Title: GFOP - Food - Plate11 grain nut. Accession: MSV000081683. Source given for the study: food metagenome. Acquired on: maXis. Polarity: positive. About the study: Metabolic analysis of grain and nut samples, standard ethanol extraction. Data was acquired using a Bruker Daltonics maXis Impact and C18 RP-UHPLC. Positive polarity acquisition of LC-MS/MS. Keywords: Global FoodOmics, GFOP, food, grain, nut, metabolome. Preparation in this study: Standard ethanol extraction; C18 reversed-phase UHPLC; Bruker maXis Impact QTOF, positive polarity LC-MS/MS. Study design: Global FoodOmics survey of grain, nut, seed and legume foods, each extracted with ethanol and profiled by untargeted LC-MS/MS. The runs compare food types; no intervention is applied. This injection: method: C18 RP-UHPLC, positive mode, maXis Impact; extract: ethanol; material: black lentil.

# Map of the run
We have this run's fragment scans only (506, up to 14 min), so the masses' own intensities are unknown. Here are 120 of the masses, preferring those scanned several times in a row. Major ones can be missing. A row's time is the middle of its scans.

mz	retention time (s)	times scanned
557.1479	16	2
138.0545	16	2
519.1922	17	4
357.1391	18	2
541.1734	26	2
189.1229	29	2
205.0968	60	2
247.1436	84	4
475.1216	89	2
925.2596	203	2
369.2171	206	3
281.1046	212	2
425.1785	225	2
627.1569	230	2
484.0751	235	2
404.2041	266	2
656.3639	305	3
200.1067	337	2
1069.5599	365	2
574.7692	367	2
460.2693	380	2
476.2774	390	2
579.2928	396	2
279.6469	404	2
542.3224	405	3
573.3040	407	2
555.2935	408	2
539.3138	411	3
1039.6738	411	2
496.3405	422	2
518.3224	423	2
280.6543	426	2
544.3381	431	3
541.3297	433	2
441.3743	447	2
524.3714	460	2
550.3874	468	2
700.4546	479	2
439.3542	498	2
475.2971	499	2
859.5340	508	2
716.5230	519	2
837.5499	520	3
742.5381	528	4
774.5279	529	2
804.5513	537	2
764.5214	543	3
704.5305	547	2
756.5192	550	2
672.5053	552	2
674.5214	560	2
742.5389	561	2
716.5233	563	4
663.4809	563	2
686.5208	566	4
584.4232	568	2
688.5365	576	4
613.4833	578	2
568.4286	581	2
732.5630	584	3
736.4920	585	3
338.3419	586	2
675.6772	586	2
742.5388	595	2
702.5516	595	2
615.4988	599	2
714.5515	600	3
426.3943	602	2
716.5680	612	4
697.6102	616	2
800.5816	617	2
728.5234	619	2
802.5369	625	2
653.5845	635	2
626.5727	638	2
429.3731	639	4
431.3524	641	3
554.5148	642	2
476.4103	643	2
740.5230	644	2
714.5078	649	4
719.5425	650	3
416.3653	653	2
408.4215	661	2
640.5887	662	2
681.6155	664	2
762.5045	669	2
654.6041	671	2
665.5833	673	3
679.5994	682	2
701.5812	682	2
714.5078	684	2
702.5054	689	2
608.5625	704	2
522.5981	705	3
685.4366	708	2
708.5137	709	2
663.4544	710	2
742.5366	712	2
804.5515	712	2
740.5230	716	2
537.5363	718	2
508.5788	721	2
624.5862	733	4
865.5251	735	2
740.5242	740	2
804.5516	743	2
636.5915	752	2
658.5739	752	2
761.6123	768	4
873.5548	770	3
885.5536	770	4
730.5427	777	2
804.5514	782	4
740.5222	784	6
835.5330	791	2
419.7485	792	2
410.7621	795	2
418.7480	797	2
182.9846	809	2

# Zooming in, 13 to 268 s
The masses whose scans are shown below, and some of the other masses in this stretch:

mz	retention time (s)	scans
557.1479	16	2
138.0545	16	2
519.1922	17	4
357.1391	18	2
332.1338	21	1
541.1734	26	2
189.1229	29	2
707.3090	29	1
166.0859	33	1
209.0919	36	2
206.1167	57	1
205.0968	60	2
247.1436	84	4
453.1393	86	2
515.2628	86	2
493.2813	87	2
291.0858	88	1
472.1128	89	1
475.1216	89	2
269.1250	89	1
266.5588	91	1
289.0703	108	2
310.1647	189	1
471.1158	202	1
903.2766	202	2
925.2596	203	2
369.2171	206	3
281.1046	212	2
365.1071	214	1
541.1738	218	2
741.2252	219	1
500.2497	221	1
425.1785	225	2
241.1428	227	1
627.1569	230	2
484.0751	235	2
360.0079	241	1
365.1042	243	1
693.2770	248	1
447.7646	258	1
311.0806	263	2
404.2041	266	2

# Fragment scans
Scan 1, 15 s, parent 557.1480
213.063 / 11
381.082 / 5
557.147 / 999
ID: The ion is C19H34KO16+. This ion alone may not settle the call.

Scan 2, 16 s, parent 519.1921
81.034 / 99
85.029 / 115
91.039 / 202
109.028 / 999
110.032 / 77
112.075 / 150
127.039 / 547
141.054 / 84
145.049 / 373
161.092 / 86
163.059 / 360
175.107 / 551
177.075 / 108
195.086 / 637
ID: The ion is C19H35O16+. (p = 0.99). Likely class: Organooxygen compounds.
Peaks: m/z 81.034 C5H5O+ | m/z 85.029 C4H5O2+ | m/z 91.039 C3H7O3+ | m/z 109.028 C6H5O2+ | m/z 127.039 C6H7O3+ | m/z 141.054 C7H9O3+ | m/z 145.049 C6H9O4+ | m/z 163.059 C6H11O5+ | m/z 177.075 C7H13O5+ | m/z 195.086 C7H15O6+

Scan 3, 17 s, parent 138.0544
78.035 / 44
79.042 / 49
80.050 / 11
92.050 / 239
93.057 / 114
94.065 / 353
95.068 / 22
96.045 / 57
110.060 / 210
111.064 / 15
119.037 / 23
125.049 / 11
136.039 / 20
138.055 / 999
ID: The ion is C7H8NO2+. (p = 1.00). Likely class: Pyridines and derivatives.
Peaks: m/z 78.035 C5H4N+ loss of C2H4O2 | m/z 79.042 C5H5N+• | m/z 92.050 C6H6N+ loss of CH2O2 | m/z 93.057 C6H7N+• | m/z 94.065 C6H8N+ loss of CO2 | m/z 110.060 C6H8NO+ loss of CO | m/z 138.055 C7H8NO2+ precursor

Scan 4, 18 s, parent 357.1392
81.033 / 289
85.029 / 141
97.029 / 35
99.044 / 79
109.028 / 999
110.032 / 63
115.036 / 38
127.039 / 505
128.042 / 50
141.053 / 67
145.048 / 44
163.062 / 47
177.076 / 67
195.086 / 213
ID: C13H25O11+; most likely C13H24O11 as [M+H]+. No structure assigned. (p = 0.98).
Possible structures for C13H24O11 [M+H]+ (probability): galactopinitol A, COC1C(O)C(O)C(O)C(OC2OC(CO)C(O)C(O)C2O)C1O, p=6% | 4-O-Methylgalactinol, COC1C(O)C(O)C(O)C(O)C1OC1OC(CO)C(O)C(O)C1O, p=5% | other, p=89%
Peaks: m/z 81.033 C5H5O+ | m/z 85.029 C4H5O2+ | m/z 99.044 C5H7O2+ | m/z 109.028 C6H5O2+ | m/z 127.039 C6H7O3+ | m/z 177.076 C7H13O5+ loss of C6H12O6 | m/z 195.086 C7H15O6+ loss of C6H10O5

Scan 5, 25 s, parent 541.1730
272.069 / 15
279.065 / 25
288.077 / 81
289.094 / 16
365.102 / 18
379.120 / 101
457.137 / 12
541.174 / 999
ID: C19H34NaO16+; most likely C19H34O16 as [M+Na]+. No structure assigned. (p = 0.90). Likely class: Organooxygen compounds. This ion alone may not settle the call.
Peaks: m/z 279.065 C17H11O4+ | m/z 288.077 C19H12O3+• | m/z 379.120 C13H24NaO11+ loss of C6H10O5 | m/z 541.174 C19H34NaO16+ precursor

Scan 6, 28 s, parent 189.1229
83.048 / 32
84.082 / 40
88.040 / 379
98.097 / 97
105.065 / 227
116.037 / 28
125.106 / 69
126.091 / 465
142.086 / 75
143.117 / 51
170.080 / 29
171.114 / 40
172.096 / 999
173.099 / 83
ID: The ion is C8H17N2O3+. (p = 1.00). Likely class: Carboxylic acids and derivatives.
Peaks: m/z 88.040 C3H6NO2+ loss of C5H11NO | m/z 98.097 C6H12N+ loss of C2H5NO3 | m/z 105.065 C3H9N2O2+ loss of C5H8O | m/z 126.091 C7H12NO+ loss of CH5NO2 | m/z 142.086 C7H12NO2+ loss of CH5NO | m/z 143.117 C7H15N2O+ loss of CH2O2 | m/z 172.096 C8H14NO3+ loss of NH3

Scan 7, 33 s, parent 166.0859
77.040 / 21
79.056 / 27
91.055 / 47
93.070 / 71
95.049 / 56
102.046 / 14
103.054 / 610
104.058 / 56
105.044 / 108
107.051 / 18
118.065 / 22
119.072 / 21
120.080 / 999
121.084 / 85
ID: Phenylalanine, C9H11NO2, [M+H]+, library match (level 2). SMILES NC(Cc1ccccc1)C(=O)O.
Peaks: m/z 91.055 C7H7+ benzyl/tropylium | m/z 93.070 C7H9+ (piece *Cc1ccccc1) | m/z 95.049 C6H7O+ loss of C3H5NO | m/z 103.054 C8H7+ loss of CH5NO2 | m/z 118.065 C8H8N+ loss of CH4O2 | m/z 120.080 C8H10N+ phenylalanine immonium

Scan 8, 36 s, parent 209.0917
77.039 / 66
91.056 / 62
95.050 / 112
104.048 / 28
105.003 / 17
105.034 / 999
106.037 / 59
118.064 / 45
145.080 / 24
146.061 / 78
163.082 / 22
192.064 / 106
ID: Best ion formula, uncertain: C10H13N2O3+. This spectrum alone may not be enough to confirm it.

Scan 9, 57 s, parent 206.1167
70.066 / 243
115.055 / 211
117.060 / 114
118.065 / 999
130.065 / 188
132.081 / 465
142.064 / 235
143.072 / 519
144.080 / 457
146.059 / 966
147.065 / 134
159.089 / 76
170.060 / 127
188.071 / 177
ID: Best ion formula, uncertain: C12H16NO2+. (p = 0.77).
Peaks: m/z 115.055 C9H7+ loss of C3H9NO2 | m/z 118.065 C8H8N+ loss of C4H8O2 | m/z 130.065 C9H8N+ loss of C3H8O2 | m/z 132.081 C9H10N+ loss of C3H6O2 | m/z 142.064 C10H8N+ | m/z 143.072 C10H9N+• | m/z 144.080 C10H10N+ loss of C2H6O2 | m/z 146.059 C9H8NO+ loss of C3H8O

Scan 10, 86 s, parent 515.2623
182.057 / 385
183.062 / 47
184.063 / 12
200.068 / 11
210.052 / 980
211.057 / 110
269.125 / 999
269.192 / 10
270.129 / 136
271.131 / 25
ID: Best ion formula, uncertain: C28H36N4NaO4+. (p = 0.53).
Peaks: m/z 182.057 C10H9NNaO+

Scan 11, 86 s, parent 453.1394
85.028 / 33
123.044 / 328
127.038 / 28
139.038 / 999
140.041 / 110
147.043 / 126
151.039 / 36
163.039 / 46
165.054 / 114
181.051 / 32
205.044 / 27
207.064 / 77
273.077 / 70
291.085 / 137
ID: [M+H]+ of C21H24O11; a weak lead is Catechin 7-O-glucopyranoside, OCC1OC(Oc2cc(O)c3c(c2)OC(c2ccc(O)c(O)c2)C(O)C3)C(O)C(O)C1O or something close to it. (p = 0.53). Likely class: Flavonoids.
Possible structures for C21H24O11 [M+H]+ (probability): Catechin 7-O-glucopyranoside, OCC1OC(Oc2cc(O)c3c(c2)OC(c2ccc(O)c(O)c2)C(O)C3)C(O)C(O)C1O, p=48% | Catechin-5-O-glucoside, OCC1OC(Oc2cc(O)cc3c2CC(O)C(c2ccc(O)c(O)c2)O3)C(O)C(O)C1O, p=17% | Catechin 4'-O-glucopyranoside, OCC1OC(Oc2ccc(C3Oc4cc(O)cc(O)c4CC3O)cc2O)C(O)C(O)C1O, p=7% | Catechin 3'-glucoside, OCC1OC(Oc2cc(C3Oc4cc(O)cc(O)c4CC3O)ccc2O)C(O)C(O)C1O, p=5% | other, p=23%
Peaks: m/z 123.044 C7H7O2+ | m/z 139.038 C7H7O3+ | m/z 147.043 C9H7O2+ | m/z 163.039 C9H7O3+ | m/z 165.054 C9H9O3+ | m/z 207.064 C11H11O4+ | m/z 291.085 C15H15O6+ loss of C6H10O5

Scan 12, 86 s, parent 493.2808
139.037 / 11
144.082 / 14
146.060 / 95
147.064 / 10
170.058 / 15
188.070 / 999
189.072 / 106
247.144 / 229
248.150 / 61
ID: The ion is C28H37N4O4+. (p = 0.99).
Peaks: m/z 146.060 C9H8NO+ | m/z 188.070 C11H10NO2+ | m/z 247.144 C14H19N2O2+

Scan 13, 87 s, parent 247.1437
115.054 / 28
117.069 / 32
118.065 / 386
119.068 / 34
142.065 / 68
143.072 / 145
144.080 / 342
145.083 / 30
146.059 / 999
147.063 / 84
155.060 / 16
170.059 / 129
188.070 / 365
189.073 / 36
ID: The ion is C14H19N2O2+. (p = 1.00).
Peaks: m/z 118.065 C8H8N+ loss of C6H11NO2 | m/z 142.065 C10H8N+ loss of C4H11NO2 | m/z 143.072 C10H9N+• | m/z 144.080 C10H10N+ loss of C4H9NO2 | m/z 146.059 C9H8NO+ loss of C5H11NO | m/z 170.059 C11H8NO+ | m/z 188.070 C11H10NO2+ loss of C3H9N

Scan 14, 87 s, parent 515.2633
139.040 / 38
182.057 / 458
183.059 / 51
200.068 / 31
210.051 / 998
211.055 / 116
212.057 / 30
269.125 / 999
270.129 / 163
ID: Best ion formula, uncertain: C28H36N4NaO4+. (p = 0.53)

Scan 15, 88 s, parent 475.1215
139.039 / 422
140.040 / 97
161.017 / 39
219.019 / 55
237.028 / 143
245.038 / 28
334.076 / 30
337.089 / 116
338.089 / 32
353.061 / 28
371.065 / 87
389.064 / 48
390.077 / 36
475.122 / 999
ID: Elutes with scan 11, and together they fit one molecule, C21H24O11, as [M+H]+ there and [M+Na]+ here. The ion is then C21H24NaO11+.
Possible structures for C21H24O11 [M+Na]+ (probability): CC1OC(OC2Cc3c(O)cc(O)cc3OC2c2cc(O)c(O)c(O)c2)C(O)C(O)C1O, p=7% | Catechin 3'-glucoside, OCC1OC(Oc2cc(C3Oc4cc(O)cc(O)c4CC3O)ccc2O)C(O)C(O)C1O, p=7% | Catechin 3-O-glucose, OCC1OC(OC2Cc3c(O)cc(O)cc3OC2c2ccc(O)c(O)c2)C(O)C(O)C1O, p=4% | OCC1OC(C2(c3ccc(O)c(O)c3)Oc3cc(O)cc(O)c3CC2O)C(O)C(O)C1O, p=3% | other, p=79%
Peaks: m/z 139.039 C7H7O3+ | m/z 353.061 C17H14NaO7+ loss of C4H10O4 | m/z 475.122 C21H24NaO11+ precursor

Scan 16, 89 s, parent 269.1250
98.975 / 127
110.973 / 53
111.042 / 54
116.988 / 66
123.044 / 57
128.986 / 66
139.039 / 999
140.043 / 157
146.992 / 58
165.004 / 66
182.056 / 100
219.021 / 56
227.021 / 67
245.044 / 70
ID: Best ion formula, uncertain: C14H18N2NaO2+. This ion alone may not settle the call. (p = 0.86).
Peaks: m/z 111.042 C4H8NaO2+ loss of C10H10N2 | m/z 123.044 C7H7O2+ loss of C7H11N2Na | m/z 139.039 C8H6NNa+• | m/z 182.056 C10H9NNaO+ loss of C4H9NO

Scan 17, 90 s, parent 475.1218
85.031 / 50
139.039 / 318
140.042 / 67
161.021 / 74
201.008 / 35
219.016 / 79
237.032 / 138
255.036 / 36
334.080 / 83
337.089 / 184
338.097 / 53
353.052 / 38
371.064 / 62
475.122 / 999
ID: Comes out with scan 11, and the two masses fit one molecule, C21H24O11, as [M+H]+ there and [M+Na]+ here. So this ion is probably C21H24NaO11+.
Possible structures for C21H24O11 [M+Na]+ (probability): CC1OC(OC2Cc3c(O)cc(O)cc3OC2c2cc(O)c(O)c(O)c2)C(O)C(O)C1O, p=7% | Catechin 3'-glucoside, OCC1OC(Oc2cc(C3Oc4cc(O)cc(O)c4CC3O)ccc2O)C(O)C(O)C1O, p=7% | Catechin 3-O-glucose, OCC1OC(OC2Cc3c(O)cc(O)cc3OC2c2ccc(O)c(O)c2)C(O)C(O)C1O, p=4% | OCC1OC(C2(c3ccc(O)c(O)c3)Oc3cc(O)cc(O)c3CC2O)C(O)C(O)C1O, p=3% | other, p=79%
Peaks: m/z 139.039 C7H7O3+ | m/z 161.021 C7H6NaO3+ | m/z 337.089 C14H18NaO8+ loss of C7H6O3 | m/z 353.052 C15H13O10+ loss of C6H11NaO | m/z 475.122 C21H24NaO11+ precursor

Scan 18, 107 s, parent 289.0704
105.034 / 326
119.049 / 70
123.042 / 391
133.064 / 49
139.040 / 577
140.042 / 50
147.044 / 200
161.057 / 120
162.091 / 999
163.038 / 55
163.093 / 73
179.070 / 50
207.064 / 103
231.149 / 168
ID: C15H13O6+; most likely C15H12O6 as [M+H]+. No structure assigned. Much of the strong signal is not assigned to this ion.

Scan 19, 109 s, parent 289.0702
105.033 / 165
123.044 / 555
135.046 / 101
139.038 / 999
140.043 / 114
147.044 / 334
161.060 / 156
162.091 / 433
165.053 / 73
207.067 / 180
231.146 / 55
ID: C15H13O6+; most likely C15H12O6 as [M+H]+. No structure assigned. (p = 0.77).
Possible structures for C15H12O6 [M+H]+ (probability): 2-(3,4-dihydroxyphenyl)-2H-chromene-3,5,7-triol, OC1=Cc2c(O)cc(O)cc2OC1c1ccc(O)c(O)c1, p=15% | 2-(2,6-dihydroxyphenyl)-5,7-dihydroxy-4H-chromen-3-one, O=C1Cc2c(O)cc(O)cc2OC1c1c(O)cccc1O, p=7% | Oc1ccc2c(c1)OC1c3c(O)cc(O)cc3OC2C1O, p=3% | other, p=75%
Peaks: m/z 105.033 C7H5O+ loss of C8H8O5 | m/z 123.044 C7H7O2+ loss of C8H6O4 | m/z 139.038 C7H7O3+ loss of C8H6O3 | m/z 147.044 C9H7O2+ loss of C6H6O4 | m/z 161.060 C10H9O2+ loss of C5H4O4

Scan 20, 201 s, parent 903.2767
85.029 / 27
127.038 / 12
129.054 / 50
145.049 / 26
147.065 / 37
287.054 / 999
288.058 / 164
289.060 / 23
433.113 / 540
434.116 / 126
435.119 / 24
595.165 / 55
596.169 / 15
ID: C39H51O24+; most likely C39H50O24 as [M+H]+. No structure assigned. (p = 0.97). Likely class: Flavonoids.
Possible structures for C39H50O24 [M+H]+ (probability): CC1OC(Oc2c(-c3ccc(O)cc3)oc3cc(OC4OC(C)C(O)C(O)C4OC4OC(CO)C(O)C(O)C4OC4OC(CO)C(O)C(O)C4O)cc(O)c3c2=O)C(O)C(O)C1O, p=13% | CC1OC(OCC2OC(OC3C(Oc4c(-c5ccc(O)cc5)oc5cc(OC6OC(C)C(O)C(O)C6O)cc(O)c5c4=O)OC(CO)C(O)C3O)C(O)C(O)C2O)C(O)C(O)C1O, p=8% | CC1OC(OC2C(O)C(C)OC(Oc3cc(O)c4c(=O)c(OC5OC(COC6OC(CO)C(O)C(O)C6O)C(O)C(O)C5O)c(-c5ccc(O)cc5)oc4c3)C2O)C(O)C(O)C1O, p=7% | CC1OC(Oc2cc(O)c3c(=O)c(OC4OC(C)C(OC5OC(CO)C(O)C(O)C5O)C(O)C4O)c(-c4ccc(O)cc4)oc3c2)C(O)C(O)C1OC1OC(CO)C(O)C(O)C1O, p=4% | other, p=68%
Peaks: m/z 129.054 C6H9O3+ | m/z 287.054 C15H11O6+ | m/z 433.113 C21H21O10+ | m/z 595.165 C27H31O15+

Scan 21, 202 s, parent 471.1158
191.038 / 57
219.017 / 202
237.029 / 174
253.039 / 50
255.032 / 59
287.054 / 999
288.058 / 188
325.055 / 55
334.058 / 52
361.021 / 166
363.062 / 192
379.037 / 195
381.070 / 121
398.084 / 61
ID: Probably not a sample metabolite as such: iron adduct ion, FeC16H31O12+. (p = 0.71)

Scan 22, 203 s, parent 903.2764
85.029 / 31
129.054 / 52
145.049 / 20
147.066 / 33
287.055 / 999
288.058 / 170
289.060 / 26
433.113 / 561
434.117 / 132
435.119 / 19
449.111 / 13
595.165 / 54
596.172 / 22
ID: C39H51O24+; most likely C39H50O24 as [M+H]+. No structure assigned. (p = 0.96). Likely class: Flavonoids.
Possible structures for C39H50O24 [M+H]+ (probability): CC1OC(Oc2c(-c3ccc(O)cc3)oc3cc(OC4OC(C)C(O)C(O)C4OC4OC(CO)C(O)C(O)C4OC4OC(CO)C(O)C(O)C4O)cc(O)c3c2=O)C(O)C(O)C1O, p=13% | CC1OC(OCC2OC(OC3C(Oc4c(-c5ccc(O)cc5)oc5cc(OC6OC(C)C(O)C(O)C6O)cc(O)c5c4=O)OC(CO)C(O)C3O)C(O)C(O)C2O)C(O)C(O)C1O, p=8% | CC1OC(OC2C(O)C(C)OC(Oc3cc(O)c4c(=O)c(OC5OC(COC6OC(CO)C(O)C(O)C6O)C(O)C(O)C5O)c(-c5ccc(O)cc5)oc4c3)C2O)C(O)C(O)C1O, p=7% | CC1OC(Oc2cc(O)c3c(=O)c(OC4OC(C)C(OC5OC(CO)C(O)C(O)C5O)C(O)C4O)c(-c4ccc(O)cc4)oc3c2)C(O)C(O)C1OC1OC(CO)C(O)C(O)C1O, p=4% | other, p=68%
Peaks: m/z 129.054 C6H9O3+ | m/z 287.055 C15H11O6+ | m/z 433.113 C21H21O10+ | m/z 595.165 C27H31O15+

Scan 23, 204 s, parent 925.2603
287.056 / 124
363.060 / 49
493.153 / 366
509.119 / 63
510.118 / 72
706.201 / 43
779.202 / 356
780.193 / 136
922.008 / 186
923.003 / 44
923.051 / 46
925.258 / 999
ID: Comes out with scan 20, and together they fit one molecule, C39H50O24, as [M+H]+ there and [M+Na]+ here. [M+Na]+ of C39H50O24; a weak lead is CC1OC(OCC2OC(OC3C(Oc4c(-c5ccc(O)cc5)oc5cc(OC6OC(C)C(O)C(O)C6O)cc(O)c5c4=O)OC(CO)C(O)C3O)C(O)C(O)C2O)C(O)C(O)C1O or something close to it. (p = 0.52). Likely class: Flavonoids.
Peaks: m/z 287.056 C15H11O6+ | m/z 925.258 C39H50NaO24+ precursor

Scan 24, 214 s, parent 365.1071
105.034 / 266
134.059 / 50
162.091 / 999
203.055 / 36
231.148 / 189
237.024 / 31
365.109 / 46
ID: Best ion formula, uncertain: C12H22NaO11+. This scan alone may not settle the call. Much of the strong signal is not assigned to this ion.

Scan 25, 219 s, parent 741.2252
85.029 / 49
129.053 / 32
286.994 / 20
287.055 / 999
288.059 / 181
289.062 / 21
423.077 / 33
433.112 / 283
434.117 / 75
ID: C33H41O19+; most likely C33H40O19 as [M+H]+. No structure assigned. (p = 1.00). Likely class: Flavonoids.
Possible structures for C33H40O19 [M+H]+ (probability): CC1OC(Oc2cc(O)c3c(=O)c(OC4OC(C)C(O)C(O)C4OC4OC(CO)C(O)C(O)C4O)c(-c4ccc(O)cc4)oc3c2)C(O)C(O)C1O, p=13% | CC1OC(Oc2cc(O)c3c(=O)c(OC4OC(C)C(OC5OC(CO)C(O)C(O)C5O)C(O)C4O)c(-c4ccc(O)cc4)oc3c2)C(O)C(O)C1O, p=13% | Kaempferol-3-Glucoside-2''-Rhamnoside-7-Rhamnoside, CC1OC(Oc2cc(O)c3c(=O)c(OC4OC(CO)C(O)C(O)C4OC4OC(C)C(O)C(O)C4O)c(-c4ccc(O)cc4)oc3c2)C(O)C(O)C1O, p=8% | CC1OC(Oc2c(-c3ccc(O)cc3)oc3cc(OC4OC(CO)C(O)C(O)C4OC4OC(C)C(O)C(O)C4O)cc(O)c3c2=O)C(O)C(O)C1O, p=8% | other, p=58%
Peaks: m/z 85.029 C4H5O2+ | m/z 287.055 C15H11O6+ | m/z 433.112 C21H21O10+

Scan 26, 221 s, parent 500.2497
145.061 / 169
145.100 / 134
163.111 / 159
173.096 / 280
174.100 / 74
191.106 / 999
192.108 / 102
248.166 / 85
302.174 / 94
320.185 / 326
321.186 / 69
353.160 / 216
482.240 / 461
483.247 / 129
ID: Best ion formula, uncertain: C24H38NO10+. (p = 0.62).
Peaks: m/z 163.111 C11H15O+ | m/z 173.096 C12H13O+ | m/z 191.106 C12H15O2+ | m/z 248.166 C15H22NO2+ | m/z 302.174 C18H24NO3+ loss of C6H14O7 | m/z 320.185 C18H26NO4+ loss of C6H12O6 | m/z 353.160 C18H25O7+ loss of C6H13NO3 | m/z 482.240 C24H36NO9+ loss of H2O

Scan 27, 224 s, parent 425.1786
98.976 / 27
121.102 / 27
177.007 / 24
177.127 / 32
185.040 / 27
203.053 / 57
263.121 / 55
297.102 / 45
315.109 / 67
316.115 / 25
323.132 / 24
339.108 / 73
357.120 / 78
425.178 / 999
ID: C19H30NaO9+; most likely C19H30O9 as [M+Na]+. No structure assigned.

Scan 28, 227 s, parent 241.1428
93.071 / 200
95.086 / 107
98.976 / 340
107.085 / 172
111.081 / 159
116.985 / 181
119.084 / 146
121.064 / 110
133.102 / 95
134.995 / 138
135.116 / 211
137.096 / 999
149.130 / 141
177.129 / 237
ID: Precursor loses C6H10O4 to 95.086. Fragments with one fitting formula: 137.096 C9H13O+, 135.116 C10H15+, 133.102 C10H13+, 111.081 C7H11O+, 107.085 C8H11+, 95.086 C7H11+. Formula: undetermined. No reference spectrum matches.

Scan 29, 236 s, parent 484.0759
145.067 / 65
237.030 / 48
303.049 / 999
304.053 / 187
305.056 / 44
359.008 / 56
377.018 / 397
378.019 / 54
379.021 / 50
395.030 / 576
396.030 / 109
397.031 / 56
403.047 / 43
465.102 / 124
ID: Ranked ion formulas (unconfirmed): C13H24N3NaO11PS+, score 0.17. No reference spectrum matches.

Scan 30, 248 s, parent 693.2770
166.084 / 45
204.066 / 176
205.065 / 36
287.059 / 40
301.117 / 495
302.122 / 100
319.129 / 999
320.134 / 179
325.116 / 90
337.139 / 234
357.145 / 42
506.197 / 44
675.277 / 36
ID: C35H41N4O11+; most likely C35H40N4O11 as [M+H]+. No structure assigned. (p = 0.73). Likely class: Tetrapyrroles and derivatives.
Possible structures for C35H40N4O11 [M+H]+ (probability): COC(=O)C1C(=O)c2c([nH]c(Cc3[nH]c(C=O)c(C)c3CCO)c2C)C1c1[nH]c(C=C2NC(=O)C(C(O)CO)=C2CO)c(C)c1CCC(=O)O (in silico), p=11% | other, p=89%
Peaks: m/z 204.066 C11H10NO3+ | m/z 301.117 C16H17N2O4+ | m/z 319.129 C16H19N2O5+ | m/z 325.116 C18H17N2O4+ | m/z 337.139 C16H21N2O6+ | m/z 357.145 C19H21N2O5+ | m/z 506.197 C32H28NO5+

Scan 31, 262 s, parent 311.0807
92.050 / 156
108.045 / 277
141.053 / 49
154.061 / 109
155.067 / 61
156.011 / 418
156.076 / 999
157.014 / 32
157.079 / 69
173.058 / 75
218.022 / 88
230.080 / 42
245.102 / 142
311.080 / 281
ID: [M+H]+ of C12H14N4O4S, probably Sulfadimethoxine, COc1cc(NS(=O)(=O)c2ccc(N)cc2)nc(OC)n1. (p = 0.79). Likely class: Benzene and substituted derivatives.
Possible structures for C12H14N4O4S [M+H]+ (probability): Sulfadimethoxine, COc1cc(NS(=O)(=O)c2ccc(N)cc2)nc(OC)n1, p=79% | sulphamoprine, COc1cc(OC)nc(NS(=O)(=O)c2ccc(N)cc2)n1, p=9% | Sulfadoxine, COc1ncnc(NS(=O)(=O)c2ccc(N)cc2)c1OC, p=5% | other, p=7%
Peaks: m/z 92.050 C6H6N+ (piece *c1ccc(N)cc1) | m/z 108.045 C6H6NO+ | m/z 154.061 C6H8N3O2+ (piece *Nc1cc(OC)nc(OC)n1) | m/z 156.011 C6H6NO2S+ (piece *S(=O)(=O)c1ccc(N)cc1) | m/z 156.076 C6H10N3O2+ (piece *Nc1cc(OC)nc(OC)n1) | m/z 218.022 C6H8N3O4S+ (piece *S(=O)(=O)Nc1cc(OC)nc(OC)n1) | m/z 245.102 C12H13N4O2+ loss of H2O2S | m/z 311.080 C12H15N4O4S+ precursor

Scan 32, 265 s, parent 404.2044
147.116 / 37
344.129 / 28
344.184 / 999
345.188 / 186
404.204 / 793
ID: Best ion formula, uncertain: C20H31NNaO6+. (p = 0.75).
Peaks: m/z 344.184 C18H27NNaO4+ loss of C2H4O2 | m/z 404.204 C20H31NNaO6+ precursor

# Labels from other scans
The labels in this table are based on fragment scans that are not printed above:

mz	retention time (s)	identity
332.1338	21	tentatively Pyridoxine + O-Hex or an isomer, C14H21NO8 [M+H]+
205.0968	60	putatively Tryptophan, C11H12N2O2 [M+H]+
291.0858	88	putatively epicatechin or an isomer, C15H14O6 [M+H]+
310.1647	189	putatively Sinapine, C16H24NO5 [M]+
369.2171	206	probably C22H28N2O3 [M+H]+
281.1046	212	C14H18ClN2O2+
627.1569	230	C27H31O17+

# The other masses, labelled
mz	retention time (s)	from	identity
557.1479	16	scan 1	probably C19H34KO16+
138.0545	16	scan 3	C7H8NO2+
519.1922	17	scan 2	C19H35O16+
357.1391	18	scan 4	probably C13H24O11 [M+H]+
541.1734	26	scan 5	probably C19H34O16 [M+Na]+
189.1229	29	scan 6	C8H17N2O3+
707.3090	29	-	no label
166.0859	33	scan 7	putatively Phenylalanine, C9H11NO2 [M+H]+
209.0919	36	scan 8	tentatively C10H13N2O3+
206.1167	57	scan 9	tentatively C12H16NO2+
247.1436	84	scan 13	C14H19N2O2+
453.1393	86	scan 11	tentatively Catechin 7-O-glucopyranoside or an isomer, C21H24O11 [M+H]+
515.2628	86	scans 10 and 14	tentatively C28H36N4NaO4+
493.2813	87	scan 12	C28H37N4O4+
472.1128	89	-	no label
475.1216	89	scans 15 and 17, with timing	probably [M+Na]+ of the molecule that gives 453.1393 (tentatively Catechin 7-O-glucopyranoside or an isomer)
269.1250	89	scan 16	tentatively C14H18N2NaO2+
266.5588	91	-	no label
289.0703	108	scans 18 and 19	probably C15H12O6 [M+H]+ (the spectrum may be mixed)
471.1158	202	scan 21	probably an iron adduct ion
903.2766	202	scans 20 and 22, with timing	probably [M+H]+ of the molecule that gives 925.2596 (C39H50O24)
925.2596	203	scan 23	tentatively CC1OC(OCC2OC(OC3C(Oc4c(-c5ccc(O)cc5)oc5cc(OC6OC(C)C(O)C(O)C6O)cc(O)c5c4=O)OC(CO)C(O)C3O)C(O)C(O)C2O)C(O)C(O)C1O or an isomer, C39H50O24 [M+Na]+
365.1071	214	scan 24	tentatively C12H22NaO11+ (the spectrum may be mixed)
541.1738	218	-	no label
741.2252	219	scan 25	probably C33H40O19 [M+H]+
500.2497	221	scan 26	tentatively C24H38NO10+
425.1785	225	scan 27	probably C19H30O9 [M+Na]+
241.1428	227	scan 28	no label
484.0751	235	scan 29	no label
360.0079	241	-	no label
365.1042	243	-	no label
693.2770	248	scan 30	probably C35H40N4O11 [M+H]+
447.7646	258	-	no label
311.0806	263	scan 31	likely Sulfadimethoxine, C12H14N4O4S [M+H]+, often an added standard
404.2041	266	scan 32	tentatively C20H31NNaO6+

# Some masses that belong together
- At 86 s, 2 masses probably come from one molecule, tentatively Catechin 7-O-glucopyranoside or an isomer (C21H24O11): 453.1393 [M+H]+ and 475.1216 [M+Na]+.
- At 203 s, 2 masses probably come from one molecule, tentatively CC1OC(OCC2OC(OC3C(Oc4c(-c5ccc(O)cc5)oc5cc(OC6OC(C)C(O)C(O)C6O)cc(O)c5c4=O)OC(CO)C(O)C3O)C(O)C(O)C2O)C(O)C(O)C1O or an isomer (C39H50O24): 925.2596 [M+Na]+ and 903.2766 [M+H]+.